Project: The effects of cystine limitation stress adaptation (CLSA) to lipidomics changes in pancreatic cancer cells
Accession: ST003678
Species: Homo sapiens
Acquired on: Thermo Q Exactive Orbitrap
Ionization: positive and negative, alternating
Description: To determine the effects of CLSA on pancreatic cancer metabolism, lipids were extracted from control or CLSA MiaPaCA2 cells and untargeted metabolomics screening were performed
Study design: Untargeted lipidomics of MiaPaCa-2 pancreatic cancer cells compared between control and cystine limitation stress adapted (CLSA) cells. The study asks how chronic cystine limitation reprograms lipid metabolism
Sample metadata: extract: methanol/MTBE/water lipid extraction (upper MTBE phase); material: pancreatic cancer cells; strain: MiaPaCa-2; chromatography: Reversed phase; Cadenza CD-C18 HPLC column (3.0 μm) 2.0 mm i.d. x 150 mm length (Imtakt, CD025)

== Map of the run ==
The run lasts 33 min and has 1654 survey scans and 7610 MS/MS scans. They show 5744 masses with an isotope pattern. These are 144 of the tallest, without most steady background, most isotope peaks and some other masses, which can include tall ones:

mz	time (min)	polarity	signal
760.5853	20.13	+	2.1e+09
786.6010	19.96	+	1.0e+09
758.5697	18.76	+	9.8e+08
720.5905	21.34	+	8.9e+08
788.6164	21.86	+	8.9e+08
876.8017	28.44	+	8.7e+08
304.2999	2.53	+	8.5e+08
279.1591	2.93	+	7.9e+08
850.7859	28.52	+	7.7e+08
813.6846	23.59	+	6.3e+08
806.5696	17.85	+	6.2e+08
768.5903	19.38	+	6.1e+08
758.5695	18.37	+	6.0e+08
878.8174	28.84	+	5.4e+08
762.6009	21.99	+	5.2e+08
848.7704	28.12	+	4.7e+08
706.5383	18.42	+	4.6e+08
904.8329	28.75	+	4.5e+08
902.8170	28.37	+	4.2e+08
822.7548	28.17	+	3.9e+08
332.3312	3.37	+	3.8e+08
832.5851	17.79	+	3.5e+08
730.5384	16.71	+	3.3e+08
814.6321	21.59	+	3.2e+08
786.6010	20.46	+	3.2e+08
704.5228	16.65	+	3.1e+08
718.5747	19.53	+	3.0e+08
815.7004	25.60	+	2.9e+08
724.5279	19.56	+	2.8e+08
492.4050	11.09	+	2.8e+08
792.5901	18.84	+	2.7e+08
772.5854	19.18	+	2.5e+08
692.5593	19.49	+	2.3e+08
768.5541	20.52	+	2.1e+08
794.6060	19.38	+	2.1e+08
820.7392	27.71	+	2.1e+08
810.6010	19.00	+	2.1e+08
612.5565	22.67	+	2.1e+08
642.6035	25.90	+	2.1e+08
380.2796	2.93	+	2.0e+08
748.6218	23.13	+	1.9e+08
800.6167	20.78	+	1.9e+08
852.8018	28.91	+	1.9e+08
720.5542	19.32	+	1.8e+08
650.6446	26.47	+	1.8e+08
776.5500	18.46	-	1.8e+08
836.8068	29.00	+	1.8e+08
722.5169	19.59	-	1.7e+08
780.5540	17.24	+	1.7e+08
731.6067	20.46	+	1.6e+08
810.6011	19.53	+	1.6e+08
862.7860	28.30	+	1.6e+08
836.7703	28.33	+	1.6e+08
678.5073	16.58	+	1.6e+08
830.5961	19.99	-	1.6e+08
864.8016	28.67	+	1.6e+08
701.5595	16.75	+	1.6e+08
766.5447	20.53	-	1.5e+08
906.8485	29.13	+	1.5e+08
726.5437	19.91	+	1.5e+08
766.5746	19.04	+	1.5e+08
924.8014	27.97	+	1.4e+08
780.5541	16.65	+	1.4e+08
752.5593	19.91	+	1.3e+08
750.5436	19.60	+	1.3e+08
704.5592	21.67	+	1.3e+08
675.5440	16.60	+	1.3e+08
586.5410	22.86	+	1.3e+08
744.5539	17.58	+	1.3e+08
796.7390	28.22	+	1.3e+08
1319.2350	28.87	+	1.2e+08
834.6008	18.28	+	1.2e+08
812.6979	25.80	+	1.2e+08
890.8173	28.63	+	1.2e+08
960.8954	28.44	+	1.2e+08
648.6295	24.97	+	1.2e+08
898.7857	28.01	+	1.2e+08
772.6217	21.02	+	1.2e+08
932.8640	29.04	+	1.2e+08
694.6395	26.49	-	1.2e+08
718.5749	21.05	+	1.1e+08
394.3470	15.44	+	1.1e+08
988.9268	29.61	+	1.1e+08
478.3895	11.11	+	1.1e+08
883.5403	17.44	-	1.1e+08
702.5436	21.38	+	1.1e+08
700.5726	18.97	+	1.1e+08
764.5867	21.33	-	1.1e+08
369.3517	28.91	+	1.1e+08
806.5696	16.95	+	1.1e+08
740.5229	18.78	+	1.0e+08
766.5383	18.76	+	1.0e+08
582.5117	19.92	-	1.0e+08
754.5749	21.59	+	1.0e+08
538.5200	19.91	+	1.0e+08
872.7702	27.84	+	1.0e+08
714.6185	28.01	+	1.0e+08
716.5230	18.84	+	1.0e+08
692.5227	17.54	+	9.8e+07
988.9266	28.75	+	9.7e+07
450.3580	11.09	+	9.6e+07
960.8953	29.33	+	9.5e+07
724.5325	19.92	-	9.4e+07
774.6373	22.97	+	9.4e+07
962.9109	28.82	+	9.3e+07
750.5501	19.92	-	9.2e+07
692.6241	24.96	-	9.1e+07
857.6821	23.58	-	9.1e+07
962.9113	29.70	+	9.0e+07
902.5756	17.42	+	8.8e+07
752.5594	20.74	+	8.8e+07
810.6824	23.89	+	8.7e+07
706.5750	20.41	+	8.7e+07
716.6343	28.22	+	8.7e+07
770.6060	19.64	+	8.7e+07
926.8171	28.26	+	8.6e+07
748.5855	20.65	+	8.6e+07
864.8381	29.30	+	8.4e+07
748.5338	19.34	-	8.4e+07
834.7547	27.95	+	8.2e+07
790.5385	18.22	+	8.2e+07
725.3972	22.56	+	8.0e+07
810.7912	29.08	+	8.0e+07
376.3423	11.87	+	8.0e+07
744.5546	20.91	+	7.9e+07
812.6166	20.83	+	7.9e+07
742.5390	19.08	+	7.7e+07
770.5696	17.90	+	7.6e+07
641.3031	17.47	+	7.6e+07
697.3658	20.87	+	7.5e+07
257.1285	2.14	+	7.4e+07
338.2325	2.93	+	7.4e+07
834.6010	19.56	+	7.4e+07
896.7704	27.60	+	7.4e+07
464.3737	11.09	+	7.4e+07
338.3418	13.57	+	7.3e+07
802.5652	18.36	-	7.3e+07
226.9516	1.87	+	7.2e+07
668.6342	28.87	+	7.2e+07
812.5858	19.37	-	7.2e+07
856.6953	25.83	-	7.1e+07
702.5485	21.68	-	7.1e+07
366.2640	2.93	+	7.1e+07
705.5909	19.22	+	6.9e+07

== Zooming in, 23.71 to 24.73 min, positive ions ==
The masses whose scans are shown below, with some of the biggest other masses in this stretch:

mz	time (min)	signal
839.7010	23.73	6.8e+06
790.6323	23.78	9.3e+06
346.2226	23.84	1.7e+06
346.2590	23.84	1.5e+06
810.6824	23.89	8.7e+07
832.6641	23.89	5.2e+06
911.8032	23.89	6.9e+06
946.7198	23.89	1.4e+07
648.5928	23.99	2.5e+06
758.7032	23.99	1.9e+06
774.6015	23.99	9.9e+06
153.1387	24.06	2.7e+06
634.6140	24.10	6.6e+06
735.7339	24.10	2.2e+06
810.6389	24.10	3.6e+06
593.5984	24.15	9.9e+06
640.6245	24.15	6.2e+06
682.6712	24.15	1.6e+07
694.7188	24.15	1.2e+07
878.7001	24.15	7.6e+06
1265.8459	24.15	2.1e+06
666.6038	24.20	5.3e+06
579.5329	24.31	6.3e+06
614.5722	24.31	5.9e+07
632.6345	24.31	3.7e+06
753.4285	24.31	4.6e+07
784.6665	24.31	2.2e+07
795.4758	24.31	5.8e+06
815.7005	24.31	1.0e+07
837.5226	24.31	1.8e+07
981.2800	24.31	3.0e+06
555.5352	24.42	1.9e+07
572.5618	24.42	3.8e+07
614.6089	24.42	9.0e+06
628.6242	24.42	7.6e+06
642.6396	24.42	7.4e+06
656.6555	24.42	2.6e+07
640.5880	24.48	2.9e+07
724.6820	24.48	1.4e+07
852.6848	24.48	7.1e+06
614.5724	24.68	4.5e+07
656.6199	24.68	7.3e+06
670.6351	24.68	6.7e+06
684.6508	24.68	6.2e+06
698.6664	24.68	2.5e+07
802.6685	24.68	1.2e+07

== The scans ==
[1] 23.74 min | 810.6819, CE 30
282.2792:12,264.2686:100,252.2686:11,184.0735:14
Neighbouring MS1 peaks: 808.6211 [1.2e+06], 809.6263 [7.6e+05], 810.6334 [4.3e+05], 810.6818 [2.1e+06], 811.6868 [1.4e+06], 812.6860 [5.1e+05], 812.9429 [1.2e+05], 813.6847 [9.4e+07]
Lipid: HexCer 18:1;O2/24:1 (C48H91NO8, [M+H]+).
Annotated peaks: 282.2792 C18H36NO+ | 264.2686 C18H34N+ | 252.2686 C17H34N+

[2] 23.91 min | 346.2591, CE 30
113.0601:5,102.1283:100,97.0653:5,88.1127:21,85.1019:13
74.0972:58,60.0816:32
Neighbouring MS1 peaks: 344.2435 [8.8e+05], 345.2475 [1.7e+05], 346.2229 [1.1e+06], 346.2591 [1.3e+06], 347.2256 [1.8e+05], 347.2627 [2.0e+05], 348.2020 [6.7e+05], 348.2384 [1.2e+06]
Ion formula probably C18H36NO5+.
Annotated peaks: 113.0601 C6H9O2+ | 102.1283 C6H16N+ | 97.0653 C6H9O+ | 88.1127 C5H14N+ | 85.1019 C6H13+ | 74.0972 C4H12N+ | 60.0816 C3H10N+

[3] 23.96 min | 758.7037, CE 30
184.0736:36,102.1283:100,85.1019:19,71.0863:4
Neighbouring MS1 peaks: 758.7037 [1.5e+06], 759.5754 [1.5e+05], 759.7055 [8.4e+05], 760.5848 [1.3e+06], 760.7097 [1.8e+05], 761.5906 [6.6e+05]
Small ions: 102.1283 C6H16N+, 85.1019 C6H13+.

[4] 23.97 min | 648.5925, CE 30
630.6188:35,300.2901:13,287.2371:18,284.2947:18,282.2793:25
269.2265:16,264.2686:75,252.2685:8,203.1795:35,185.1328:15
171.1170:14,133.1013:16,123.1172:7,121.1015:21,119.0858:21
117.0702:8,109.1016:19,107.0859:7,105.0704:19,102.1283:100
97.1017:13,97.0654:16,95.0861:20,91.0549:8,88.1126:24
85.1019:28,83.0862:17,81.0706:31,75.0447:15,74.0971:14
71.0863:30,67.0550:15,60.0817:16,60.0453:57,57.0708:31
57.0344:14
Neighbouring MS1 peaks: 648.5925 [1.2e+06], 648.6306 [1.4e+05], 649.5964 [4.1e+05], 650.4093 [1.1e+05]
Small ions: 171.1170 C13H15+, 133.1013 C10H13+, 123.1172 C9H15+, 121.1015 C9H13+, 119.0858 C9H11+, 117.0702 C9H9+, 109.1016 C8H13+, 107.0859 C8H11+, 105.0704 C8H9+, 102.1283 C6H16N+, 97.1017 C7H13+, 97.0654 C6H9O+, 95.0861 C7H11+, 91.0549 C7H7+, 88.1126 C5H14N+, 85.1019 C6H13+, 83.0862 C6H11+, 81.0706 C6H9+, 75.0447 C3H7O2+, 74.0971 C4H12N+, 71.0863 C5H11+, 67.0550 C5H7+.

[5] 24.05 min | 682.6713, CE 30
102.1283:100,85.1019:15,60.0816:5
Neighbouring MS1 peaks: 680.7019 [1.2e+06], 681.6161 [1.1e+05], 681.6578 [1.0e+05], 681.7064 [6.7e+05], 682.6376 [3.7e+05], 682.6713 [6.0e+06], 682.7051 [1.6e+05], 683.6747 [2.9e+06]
Ion formula probably C43H88NO4+.
Annotated peaks: 85.1019 C6H13+

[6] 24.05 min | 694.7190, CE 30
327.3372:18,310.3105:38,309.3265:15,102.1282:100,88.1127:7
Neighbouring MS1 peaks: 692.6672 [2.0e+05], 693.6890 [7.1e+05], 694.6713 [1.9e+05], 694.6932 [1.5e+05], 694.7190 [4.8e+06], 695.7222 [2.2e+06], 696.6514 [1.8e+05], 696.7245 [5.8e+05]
Small ions: 102.1282 C6H16N+, 88.1127 C5H14N+. Formula candidates: C44H92N3O2+ 0.41.

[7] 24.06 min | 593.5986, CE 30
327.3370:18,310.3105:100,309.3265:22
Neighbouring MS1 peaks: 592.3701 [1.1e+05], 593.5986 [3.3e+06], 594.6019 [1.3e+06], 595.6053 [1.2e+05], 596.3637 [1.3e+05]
[M+H]+ of C38H76N2O2; probably CCCCCCCCCCCCCCCCCC(=O)NCCNC(=O)CCCCCCCCCCCCCCCCC or a near isomer. Class: Fatty Acyls.
Annotated peaks: 327.3370 C20H43N2O+ | 310.3105 C20H40NO+ | 309.3265 C20H41N2+

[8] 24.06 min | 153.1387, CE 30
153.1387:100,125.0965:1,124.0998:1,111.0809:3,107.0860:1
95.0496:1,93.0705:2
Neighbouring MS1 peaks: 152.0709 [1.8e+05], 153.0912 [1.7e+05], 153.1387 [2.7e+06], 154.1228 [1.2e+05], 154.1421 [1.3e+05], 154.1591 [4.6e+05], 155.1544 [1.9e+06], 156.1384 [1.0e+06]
Ion formula probably C9H17N2+.
Annotated peaks: 153.1387 C9H17N2+ precursor | 107.0860 C8H11+ loss of CH6N2 | 93.0705 C7H9+ loss of C2H8N2

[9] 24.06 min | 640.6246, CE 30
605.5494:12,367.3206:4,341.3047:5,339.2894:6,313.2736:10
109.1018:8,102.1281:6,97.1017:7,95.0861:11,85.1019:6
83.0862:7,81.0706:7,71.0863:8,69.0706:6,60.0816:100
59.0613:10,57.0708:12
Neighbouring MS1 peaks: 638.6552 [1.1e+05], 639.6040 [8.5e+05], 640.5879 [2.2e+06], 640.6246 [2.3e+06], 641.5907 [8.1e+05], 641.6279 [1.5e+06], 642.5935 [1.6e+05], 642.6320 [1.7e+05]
Small ions: 109.1018 C8H13+, 102.1281 C6H16N+, 97.1017 C7H13+, 95.0861 C7H11+, 85.1019 C6H13+, 83.0862 C6H11+, 81.0706 C6H9+, 71.0863 C5H11+, 69.0706 C5H9+.

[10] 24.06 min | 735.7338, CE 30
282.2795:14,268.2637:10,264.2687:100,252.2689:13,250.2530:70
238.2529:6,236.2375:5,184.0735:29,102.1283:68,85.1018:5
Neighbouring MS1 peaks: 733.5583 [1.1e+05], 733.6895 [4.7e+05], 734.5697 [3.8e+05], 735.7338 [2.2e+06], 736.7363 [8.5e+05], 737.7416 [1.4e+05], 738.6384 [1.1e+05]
Likely formula C47H91NO3 ([M+NH4]+, ion C47H95N2O3+).
Annotated peaks: 282.2795 C18H36NO+ | 268.2637 C17H34NO+ | 264.2687 C18H34N+ | 252.2689 C17H34N+ | 250.2530 C17H32N+ | 238.2529 C16H32N+ | 236.2375 C16H30N+ | 102.1283 C6H16N+ | 85.1018 C6H13+

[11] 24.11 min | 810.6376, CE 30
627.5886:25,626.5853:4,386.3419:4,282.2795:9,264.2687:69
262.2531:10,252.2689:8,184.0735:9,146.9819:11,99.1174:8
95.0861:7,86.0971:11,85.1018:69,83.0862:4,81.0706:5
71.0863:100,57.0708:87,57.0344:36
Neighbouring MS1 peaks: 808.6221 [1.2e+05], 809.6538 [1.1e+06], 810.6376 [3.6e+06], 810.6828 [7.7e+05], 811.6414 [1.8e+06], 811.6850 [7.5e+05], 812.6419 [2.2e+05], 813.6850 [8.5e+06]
Ion formula probably C47H89NO7P+. This spectrum alone may not be enough to confirm it.
Annotated peaks: 627.5886 C46H75+ | 386.3419 C26H44NO+ | 282.2795 C18H36NO+ | 264.2687 C18H34N+ | 262.2531 C18H32N+ | 252.2689 C17H34N+ | 184.0735 C5H15NO4P+ | 99.1174 C7H15+ | 95.0861 C7H11+ | 86.0971 C5H12N+ | 85.1018 C6H13+ | 83.0862 C6H11+ | 81.0706 C6H9+ | 71.0863 C5H11+ | 57.0708 C4H9+ | 57.0344 C3H5O+

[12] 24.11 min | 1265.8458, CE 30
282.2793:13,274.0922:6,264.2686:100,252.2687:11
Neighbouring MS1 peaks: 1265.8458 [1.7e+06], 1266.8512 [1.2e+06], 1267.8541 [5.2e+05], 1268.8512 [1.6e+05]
[M+H]+ of C65H120N2O21; a weak lead is GM3 d18:1/24:0, CCCCCCCCCCCCCC=CC(O)C(COC1OC(CO)C(OC2OC(CO)C(O)C(OC3(C(=O)O)CC(O)C(NC(C)=O)C(C(O)C(O)CO)O3)C2O)C(O)C1O)NC(=O)CCCCCCCCCCCCCCCCCCCCCCC or something close to it. Class: Sphingolipids.
Annotated peaks: 282.2793 C18H36NO+ | 274.0922 C11H16NO7+ | 264.2686 C18H34N+ | 252.2687 C17H34N+

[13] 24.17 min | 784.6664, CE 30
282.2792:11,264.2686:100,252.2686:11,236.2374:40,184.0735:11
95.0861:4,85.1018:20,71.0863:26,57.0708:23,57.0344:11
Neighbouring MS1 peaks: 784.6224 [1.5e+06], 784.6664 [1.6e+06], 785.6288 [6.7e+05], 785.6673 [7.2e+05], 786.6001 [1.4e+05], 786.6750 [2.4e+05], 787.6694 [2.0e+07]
[M+H]+ of HexCer 40:1;O2, C46H89NO8 (rule-based lipid annotation).
Annotated peaks: 282.2792 C18H36NO+ | 264.2686 C18H34N+ | 252.2686 C17H34N+ | 236.2374 C16H30N+ | 95.0861 C7H11+ | 85.1018 C6H13+ | 71.0863 C5H11+ | 57.0708 C4H9+ | 57.0344 C3H5O+

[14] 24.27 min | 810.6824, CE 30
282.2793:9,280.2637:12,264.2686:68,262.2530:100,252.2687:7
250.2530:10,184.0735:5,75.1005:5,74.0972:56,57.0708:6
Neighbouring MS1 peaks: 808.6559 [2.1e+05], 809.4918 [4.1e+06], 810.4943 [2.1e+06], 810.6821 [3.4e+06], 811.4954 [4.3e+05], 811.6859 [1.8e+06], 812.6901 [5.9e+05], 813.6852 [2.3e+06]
Fragments are those of a hexosylceramide. Mass fits HexCer 42:2;O2, C48H91NO8, as [M+H]+.
Annotated peaks: 282.2793 C18H36NO+ | 280.2637 C18H34NO+ | 264.2686 C18H34N+ | 262.2530 C18H32N+ | 252.2687 C17H34N+ | 250.2530 C17H32N+ | 74.0972 C4H12N+ | 57.0708 C4H9+

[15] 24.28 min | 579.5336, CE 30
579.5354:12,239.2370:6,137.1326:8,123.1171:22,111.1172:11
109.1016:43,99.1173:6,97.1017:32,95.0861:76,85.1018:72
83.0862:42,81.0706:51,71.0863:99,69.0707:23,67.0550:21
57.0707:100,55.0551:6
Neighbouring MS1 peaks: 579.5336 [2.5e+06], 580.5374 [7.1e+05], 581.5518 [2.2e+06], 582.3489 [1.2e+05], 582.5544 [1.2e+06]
Composition C37H71O4+; not identified further. Class: Glycerolipids.
Annotated peaks: 579.5354 C37H71O4+ precursor | 239.2370 C16H31O+ | 137.1326 C10H17+ | 123.1171 C9H15+ | 111.1172 C8H15+ | 109.1016 C8H13+ | 99.1173 C7H15+ | 97.1017 C7H13+ | 95.0861 C7H11+ | 85.1018 C6H13+ | 83.0862 C6H11+ | 81.0706 C6H9+ | 71.0863 C5H11+ | 69.0707 C5H9+ | 67.0550 C5H7+ | 57.0707 C4H9+ | 55.0551 C4H7+

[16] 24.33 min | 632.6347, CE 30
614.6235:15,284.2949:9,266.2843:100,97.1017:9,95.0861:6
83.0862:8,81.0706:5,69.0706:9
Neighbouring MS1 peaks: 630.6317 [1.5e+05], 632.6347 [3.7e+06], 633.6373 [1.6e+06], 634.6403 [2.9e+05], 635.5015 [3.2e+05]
Composition C42H82NO2+; not identified further.
Annotated peaks: 614.6235 C42H80NO+ loss of H2O | 284.2949 C18H38NO+ | 266.2843 C18H36N+ | 97.1017 C7H13+ | 95.0861 C7H11+ | 83.0862 C6H11+ | 81.0706 C6H9+ | 69.0706 C5H9+

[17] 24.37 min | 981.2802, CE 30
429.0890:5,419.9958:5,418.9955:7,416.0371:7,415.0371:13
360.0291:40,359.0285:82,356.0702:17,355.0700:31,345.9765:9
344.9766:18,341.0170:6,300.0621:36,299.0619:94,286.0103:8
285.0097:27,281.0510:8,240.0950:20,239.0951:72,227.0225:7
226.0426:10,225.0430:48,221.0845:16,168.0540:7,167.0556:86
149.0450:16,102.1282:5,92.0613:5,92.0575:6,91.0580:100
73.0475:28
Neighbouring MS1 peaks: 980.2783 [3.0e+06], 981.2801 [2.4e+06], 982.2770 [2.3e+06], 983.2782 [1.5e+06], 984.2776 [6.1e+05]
Reads as siloxane background ion.

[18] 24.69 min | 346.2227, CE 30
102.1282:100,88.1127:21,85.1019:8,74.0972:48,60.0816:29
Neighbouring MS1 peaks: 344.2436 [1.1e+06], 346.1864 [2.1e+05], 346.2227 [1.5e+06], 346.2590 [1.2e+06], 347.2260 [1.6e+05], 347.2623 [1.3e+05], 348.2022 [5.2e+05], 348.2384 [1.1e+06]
Ion formula probably C17H32NO6+.
Annotated peaks: 85.1019 C6H13+

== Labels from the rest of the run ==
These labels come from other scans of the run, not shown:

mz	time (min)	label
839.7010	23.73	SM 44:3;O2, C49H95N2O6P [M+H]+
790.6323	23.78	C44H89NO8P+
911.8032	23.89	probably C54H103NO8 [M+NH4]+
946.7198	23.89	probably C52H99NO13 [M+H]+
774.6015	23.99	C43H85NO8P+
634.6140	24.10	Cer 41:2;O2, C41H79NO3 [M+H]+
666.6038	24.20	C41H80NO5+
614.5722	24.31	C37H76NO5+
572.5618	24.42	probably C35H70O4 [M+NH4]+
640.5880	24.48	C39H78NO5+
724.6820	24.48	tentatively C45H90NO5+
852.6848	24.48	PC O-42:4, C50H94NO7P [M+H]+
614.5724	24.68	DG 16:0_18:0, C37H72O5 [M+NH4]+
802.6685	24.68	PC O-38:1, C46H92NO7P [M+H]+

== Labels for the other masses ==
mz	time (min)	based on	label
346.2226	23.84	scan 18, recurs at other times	tentatively C17H32NO6+ (perhaps background, or a peak's tail)
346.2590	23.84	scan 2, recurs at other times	tentatively C18H36NO5+ (perhaps background, or a peak's tail)
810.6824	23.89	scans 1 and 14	HexCer 18:1;O2/24:1, C48H91NO8 [M+H]+
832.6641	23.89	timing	probably [M+Na]+ of the molecule that gives 810.6824 (HexCer 18:1;O2/24:1)
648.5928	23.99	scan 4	no label
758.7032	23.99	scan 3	no label
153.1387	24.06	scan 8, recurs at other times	tentatively C9H17N2+ (perhaps background, or a peak's tail)
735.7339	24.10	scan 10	probably C47H91NO3 [M+NH4]+
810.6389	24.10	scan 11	tentatively C47H89NO7P+
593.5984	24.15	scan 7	likely CCCCCCCCCCCCCCCCCC(=O)NCCNC(=O)CCCCCCCCCCCCCCCCC or an isomer, C38H76N2O2 [M+H]+, usually a lab contaminant
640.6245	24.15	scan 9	no label
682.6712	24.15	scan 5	tentatively C43H88NO4+
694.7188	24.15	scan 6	no label
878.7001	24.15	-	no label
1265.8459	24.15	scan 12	tentatively GM3 d18:1/24:0 or an isomer, C65H120N2O21 [M+H]+
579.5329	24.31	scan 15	C37H71O4+
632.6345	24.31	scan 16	C42H82NO2+
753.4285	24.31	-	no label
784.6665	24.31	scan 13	HexCer 40:1;O2, C46H89NO8 [M+H]+
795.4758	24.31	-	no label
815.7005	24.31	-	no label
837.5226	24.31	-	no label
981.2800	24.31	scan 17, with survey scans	probably an isotope peak of 980.2784
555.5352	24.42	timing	probably [M+H]+ of the molecule that gives 572.5618 (C35H70O4)
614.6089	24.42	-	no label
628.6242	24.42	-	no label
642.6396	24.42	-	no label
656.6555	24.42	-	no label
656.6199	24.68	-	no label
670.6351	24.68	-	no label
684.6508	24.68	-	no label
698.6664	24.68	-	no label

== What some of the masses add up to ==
- At 23.89 min, 2 masses probably come from one molecule, HexCer 18:1;O2/24:1 (C48H91NO8): 810.6824 [M+H]+ and 832.6641 [M+Na]+.
- At 24.42 min, 2 masses probably come from one molecule, C35H70O4: 572.5618 [M+NH4]+ and 555.5352 [M+H]+.